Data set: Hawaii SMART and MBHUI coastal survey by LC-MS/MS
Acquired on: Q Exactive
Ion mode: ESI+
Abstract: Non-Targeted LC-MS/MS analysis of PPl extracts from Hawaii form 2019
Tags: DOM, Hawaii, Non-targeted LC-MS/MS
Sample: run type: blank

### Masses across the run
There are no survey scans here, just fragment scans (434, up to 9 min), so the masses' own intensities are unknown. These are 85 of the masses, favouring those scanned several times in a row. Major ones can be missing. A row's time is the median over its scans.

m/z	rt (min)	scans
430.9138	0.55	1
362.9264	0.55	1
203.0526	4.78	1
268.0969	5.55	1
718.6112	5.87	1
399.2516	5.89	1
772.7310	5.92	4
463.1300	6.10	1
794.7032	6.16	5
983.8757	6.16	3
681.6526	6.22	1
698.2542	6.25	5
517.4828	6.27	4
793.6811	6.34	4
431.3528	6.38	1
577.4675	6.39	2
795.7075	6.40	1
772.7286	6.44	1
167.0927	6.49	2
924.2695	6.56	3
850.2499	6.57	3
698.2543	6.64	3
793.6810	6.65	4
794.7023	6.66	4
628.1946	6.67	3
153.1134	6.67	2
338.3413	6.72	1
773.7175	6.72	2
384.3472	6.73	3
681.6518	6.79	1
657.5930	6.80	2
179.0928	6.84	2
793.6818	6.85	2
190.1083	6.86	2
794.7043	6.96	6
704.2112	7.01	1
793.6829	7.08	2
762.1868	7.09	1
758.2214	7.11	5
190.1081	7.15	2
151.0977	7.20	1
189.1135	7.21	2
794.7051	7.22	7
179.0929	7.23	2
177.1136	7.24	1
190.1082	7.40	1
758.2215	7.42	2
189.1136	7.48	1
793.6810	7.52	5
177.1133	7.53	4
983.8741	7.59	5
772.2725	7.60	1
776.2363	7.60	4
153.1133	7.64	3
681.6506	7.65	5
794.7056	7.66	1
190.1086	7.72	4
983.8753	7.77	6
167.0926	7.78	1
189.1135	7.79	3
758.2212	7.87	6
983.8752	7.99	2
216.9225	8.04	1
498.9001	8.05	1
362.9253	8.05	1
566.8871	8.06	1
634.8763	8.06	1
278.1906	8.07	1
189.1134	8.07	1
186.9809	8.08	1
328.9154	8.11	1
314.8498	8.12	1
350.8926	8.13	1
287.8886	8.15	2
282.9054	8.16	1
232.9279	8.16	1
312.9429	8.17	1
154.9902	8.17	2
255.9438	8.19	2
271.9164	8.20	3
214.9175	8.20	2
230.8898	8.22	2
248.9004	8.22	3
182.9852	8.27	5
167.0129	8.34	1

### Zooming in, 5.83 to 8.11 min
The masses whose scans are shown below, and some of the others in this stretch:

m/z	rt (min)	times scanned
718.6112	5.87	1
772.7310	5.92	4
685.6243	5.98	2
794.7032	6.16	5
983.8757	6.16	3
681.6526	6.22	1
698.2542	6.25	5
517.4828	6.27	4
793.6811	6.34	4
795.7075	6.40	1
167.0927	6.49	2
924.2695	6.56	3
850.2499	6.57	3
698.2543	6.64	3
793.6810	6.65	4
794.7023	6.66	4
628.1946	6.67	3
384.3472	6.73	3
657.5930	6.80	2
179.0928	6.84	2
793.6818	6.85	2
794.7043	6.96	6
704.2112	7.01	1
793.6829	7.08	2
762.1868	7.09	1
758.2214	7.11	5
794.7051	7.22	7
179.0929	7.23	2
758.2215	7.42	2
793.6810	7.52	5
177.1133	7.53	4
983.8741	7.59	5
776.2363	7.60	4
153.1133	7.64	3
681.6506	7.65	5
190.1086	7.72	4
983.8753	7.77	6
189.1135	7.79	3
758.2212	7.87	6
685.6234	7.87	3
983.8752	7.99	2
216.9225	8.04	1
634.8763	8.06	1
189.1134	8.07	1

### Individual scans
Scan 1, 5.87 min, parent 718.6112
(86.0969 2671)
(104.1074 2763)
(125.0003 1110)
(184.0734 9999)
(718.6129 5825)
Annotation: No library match. No confident formula. Small ions: 104.1074 C5H14NO+, 86.0969 C5H12N+. Commonly read as 104.1074 (choline), though other structures fit.

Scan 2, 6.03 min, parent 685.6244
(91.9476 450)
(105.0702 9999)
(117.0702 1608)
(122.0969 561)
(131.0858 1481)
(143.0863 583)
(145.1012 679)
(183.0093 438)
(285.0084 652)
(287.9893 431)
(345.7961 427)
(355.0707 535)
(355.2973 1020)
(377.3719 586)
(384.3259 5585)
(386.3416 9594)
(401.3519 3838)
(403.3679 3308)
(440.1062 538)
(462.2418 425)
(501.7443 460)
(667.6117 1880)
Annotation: Likely formula C44H80N2O3 ([M+H]+, ion C44H81N2O3+). Likely class: Fatty Acyls.
Annotated peaks:
- 105.0702 C8H9+
- 117.0702 C9H9+
- 122.0969 C8H12N+
- 131.0858 C10H11+
- 143.0863 C11H11+
- 145.1012 C11H13+
- 355.2973 C20H39N2O3+
- 384.3259 C26H42NO+
- 386.3416 C26H44NO+

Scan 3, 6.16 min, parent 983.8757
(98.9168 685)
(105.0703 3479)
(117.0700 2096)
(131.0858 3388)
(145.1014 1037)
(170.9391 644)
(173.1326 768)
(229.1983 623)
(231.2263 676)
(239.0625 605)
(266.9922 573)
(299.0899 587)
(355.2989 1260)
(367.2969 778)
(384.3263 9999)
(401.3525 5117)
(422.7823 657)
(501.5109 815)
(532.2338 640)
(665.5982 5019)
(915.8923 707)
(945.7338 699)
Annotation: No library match. No confident formula. Small ions: 173.1326 C13H17+, 145.1014 C11H13+, 131.0858 C10H11+, 117.0700 C9H9+, 105.0703 C8H9+.

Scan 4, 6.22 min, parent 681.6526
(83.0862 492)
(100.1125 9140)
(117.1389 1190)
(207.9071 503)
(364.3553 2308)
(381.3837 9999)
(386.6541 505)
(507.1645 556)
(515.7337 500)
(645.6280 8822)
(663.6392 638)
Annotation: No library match. No confident formula. Small ions: 117.1389 C6H17N2+, 100.1125 C6H14N+.

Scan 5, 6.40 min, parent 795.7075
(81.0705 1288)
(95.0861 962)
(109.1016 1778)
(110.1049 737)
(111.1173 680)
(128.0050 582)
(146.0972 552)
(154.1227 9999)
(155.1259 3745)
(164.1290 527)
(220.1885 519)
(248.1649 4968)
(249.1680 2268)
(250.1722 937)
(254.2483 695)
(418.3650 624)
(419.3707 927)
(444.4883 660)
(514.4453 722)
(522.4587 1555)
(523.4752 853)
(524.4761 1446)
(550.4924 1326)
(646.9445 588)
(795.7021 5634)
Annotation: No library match. No confident formula. Small ions: 164.1290 C7H18NO3+, 146.0972 C10H12N+, 111.1173 C8H15+, 109.1016 C8H13+, 95.0861 C7H11+, 81.0705 C6H9+.

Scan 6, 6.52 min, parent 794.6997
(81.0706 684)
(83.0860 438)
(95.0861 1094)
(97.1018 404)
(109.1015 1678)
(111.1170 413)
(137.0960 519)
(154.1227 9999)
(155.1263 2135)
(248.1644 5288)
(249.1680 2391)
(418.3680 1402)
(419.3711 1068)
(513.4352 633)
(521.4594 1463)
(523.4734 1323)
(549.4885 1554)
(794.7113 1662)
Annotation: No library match. No confident formula. Small ions: 109.1015 C8H13+, 95.0861 C7H11+, 81.0706 C6H9+.

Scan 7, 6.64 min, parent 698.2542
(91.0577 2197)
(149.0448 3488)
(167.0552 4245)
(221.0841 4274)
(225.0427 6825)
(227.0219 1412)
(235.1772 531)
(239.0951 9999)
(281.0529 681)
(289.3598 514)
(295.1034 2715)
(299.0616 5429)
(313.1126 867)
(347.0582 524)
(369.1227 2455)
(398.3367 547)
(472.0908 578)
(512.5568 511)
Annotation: Likely siloxane background ion.

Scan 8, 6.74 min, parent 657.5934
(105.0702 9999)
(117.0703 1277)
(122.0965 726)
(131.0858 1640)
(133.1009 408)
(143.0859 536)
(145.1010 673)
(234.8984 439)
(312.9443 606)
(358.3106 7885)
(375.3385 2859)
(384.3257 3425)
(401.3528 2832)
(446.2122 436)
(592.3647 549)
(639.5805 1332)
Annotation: Tentative composition C42H77N2O3+.
Annotated peaks:
- 105.0702 C8H9+
- 117.0703 C9H9+
- 122.0965 C8H12N+
- 131.0858 C10H11+
- 133.1009 C10H13+
- 143.0859 C11H11+
- 145.1010 C11H13+
- 358.3106 C24H40NO+
- 375.3385 C24H43N2O+
- 401.3528 C26H45N2O+

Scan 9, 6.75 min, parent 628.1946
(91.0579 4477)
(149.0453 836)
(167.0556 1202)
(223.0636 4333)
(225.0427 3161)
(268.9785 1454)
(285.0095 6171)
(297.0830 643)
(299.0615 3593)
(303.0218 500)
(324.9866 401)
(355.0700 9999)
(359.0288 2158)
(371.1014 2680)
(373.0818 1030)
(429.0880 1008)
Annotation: Likely siloxane background ion.

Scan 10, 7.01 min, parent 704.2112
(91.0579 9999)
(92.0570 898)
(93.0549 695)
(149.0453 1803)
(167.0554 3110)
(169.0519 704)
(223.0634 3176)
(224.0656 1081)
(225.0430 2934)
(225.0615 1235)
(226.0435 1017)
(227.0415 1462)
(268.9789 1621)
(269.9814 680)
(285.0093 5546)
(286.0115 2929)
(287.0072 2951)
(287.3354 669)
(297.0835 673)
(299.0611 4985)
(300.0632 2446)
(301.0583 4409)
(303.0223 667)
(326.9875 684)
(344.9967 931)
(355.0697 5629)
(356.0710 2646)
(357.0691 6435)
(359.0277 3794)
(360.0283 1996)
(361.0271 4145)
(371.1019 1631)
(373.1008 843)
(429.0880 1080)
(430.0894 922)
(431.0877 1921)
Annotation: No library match. No confident formula. Small ions: 93.0549 C3H9O3+.

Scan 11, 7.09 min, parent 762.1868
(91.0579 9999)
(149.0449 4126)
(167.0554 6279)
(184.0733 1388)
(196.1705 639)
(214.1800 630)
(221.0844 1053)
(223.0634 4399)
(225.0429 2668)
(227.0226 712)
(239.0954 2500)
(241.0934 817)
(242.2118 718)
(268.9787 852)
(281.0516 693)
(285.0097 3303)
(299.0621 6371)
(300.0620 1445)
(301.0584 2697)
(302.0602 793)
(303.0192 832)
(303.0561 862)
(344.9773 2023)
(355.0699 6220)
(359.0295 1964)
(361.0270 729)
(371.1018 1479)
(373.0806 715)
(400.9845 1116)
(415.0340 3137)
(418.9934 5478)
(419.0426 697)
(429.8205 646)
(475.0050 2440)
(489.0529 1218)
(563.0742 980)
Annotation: Likely siloxane background ion.

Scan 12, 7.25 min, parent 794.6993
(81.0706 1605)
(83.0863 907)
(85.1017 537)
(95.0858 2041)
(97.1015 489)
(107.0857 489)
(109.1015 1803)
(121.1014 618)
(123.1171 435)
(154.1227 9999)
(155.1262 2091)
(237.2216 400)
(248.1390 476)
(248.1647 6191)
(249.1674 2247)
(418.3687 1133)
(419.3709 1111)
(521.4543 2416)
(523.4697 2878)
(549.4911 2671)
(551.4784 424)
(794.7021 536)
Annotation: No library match. No confident formula. Small ions: 121.1014 C9H13+, 109.1015 C8H13+, 95.0858 C7H11+, 85.1017 C6H13+, 83.0863 C6H11+, 81.0706 C6H9+.

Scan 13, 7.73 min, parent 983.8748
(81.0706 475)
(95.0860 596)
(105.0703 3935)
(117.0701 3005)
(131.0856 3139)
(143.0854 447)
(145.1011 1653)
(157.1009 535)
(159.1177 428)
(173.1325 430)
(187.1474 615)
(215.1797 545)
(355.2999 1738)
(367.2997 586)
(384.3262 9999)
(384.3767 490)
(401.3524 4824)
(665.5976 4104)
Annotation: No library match. No confident formula. Small ions: 145.1011 C11H13+, 131.0856 C10H11+, 117.0701 C9H9+, 105.0703 C8H9+, 95.0860 C7H11+.

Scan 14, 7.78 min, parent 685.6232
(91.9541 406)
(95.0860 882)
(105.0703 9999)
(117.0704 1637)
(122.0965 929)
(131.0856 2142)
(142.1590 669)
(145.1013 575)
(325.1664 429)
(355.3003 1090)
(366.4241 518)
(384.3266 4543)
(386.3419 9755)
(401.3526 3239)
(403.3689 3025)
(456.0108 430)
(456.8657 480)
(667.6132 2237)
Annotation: Likely formula C44H80N2O3 ([M+H]+, ion C44H81N2O3+). Likely class: Fatty Acyls.
Annotated peaks:
- 95.0860 C7H11+
- 105.0703 C8H9+
- 117.0704 C9H9+
- 122.0965 C8H12N+
- 131.0856 C10H11+
- 142.1590 C9H20N+
- 145.1013 C11H13+
- 355.3003 C25H39O+
- 384.3266 C26H42NO+
- 386.3419 C26H44NO+
- 401.3526 C26H45N2O+
- 403.3689 C26H47N2O+
- 667.6132 C44H79N2O2+ loss of H2O

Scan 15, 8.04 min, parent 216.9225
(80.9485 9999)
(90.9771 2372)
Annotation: Likely inorganic or metal-containing ion.

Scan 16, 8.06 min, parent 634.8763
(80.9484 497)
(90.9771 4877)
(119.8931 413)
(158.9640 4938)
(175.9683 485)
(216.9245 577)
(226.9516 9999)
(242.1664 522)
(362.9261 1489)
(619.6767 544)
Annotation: Likely salt cluster ion.

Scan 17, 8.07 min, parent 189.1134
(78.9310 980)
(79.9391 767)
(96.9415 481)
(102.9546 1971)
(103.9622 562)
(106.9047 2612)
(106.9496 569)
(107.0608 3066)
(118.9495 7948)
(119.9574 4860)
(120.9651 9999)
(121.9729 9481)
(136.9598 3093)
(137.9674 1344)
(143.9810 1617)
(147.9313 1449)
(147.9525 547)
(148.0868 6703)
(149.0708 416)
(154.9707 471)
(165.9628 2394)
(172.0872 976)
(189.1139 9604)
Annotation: Ion formula C10H13N4+; adduct and structure open. This scan alone may not settle the call. Much of the strong signal is not assigned to this ion.

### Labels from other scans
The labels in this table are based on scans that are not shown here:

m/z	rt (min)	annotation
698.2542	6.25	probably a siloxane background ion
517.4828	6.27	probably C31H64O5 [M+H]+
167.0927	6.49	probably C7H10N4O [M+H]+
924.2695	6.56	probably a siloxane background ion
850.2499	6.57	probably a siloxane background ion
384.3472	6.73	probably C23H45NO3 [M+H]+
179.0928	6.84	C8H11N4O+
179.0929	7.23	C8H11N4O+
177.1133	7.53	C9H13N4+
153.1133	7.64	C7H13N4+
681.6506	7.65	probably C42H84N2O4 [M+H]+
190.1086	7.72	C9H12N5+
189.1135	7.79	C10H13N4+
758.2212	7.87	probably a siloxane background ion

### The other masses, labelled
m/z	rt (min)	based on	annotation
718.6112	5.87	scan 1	no label
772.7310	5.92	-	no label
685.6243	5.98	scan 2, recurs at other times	probably C44H80N2O3 [M+H]+ (perhaps background, or a peak's tail)
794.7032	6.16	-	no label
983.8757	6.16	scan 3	no label
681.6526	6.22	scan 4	no label
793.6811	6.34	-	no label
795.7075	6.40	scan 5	no label
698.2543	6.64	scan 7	probably a siloxane background ion
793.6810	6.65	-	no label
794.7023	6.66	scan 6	no label
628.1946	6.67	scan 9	probably a siloxane background ion
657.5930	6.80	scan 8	tentatively C42H77N2O3+
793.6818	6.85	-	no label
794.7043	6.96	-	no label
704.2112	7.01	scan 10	no label
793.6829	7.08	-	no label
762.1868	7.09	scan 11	probably a siloxane background ion
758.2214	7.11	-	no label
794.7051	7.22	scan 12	no label
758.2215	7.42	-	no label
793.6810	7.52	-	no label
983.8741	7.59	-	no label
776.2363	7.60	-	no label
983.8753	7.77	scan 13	no label
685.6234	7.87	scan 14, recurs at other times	probably C44H80N2O3 [M+H]+ (perhaps background, or a peak's tail)
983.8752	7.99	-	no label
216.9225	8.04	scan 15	probably an inorganic or metal-containing ion
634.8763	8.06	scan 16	probably a salt cluster ion
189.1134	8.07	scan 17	probably C10H13N4+ (the spectrum may be mixed)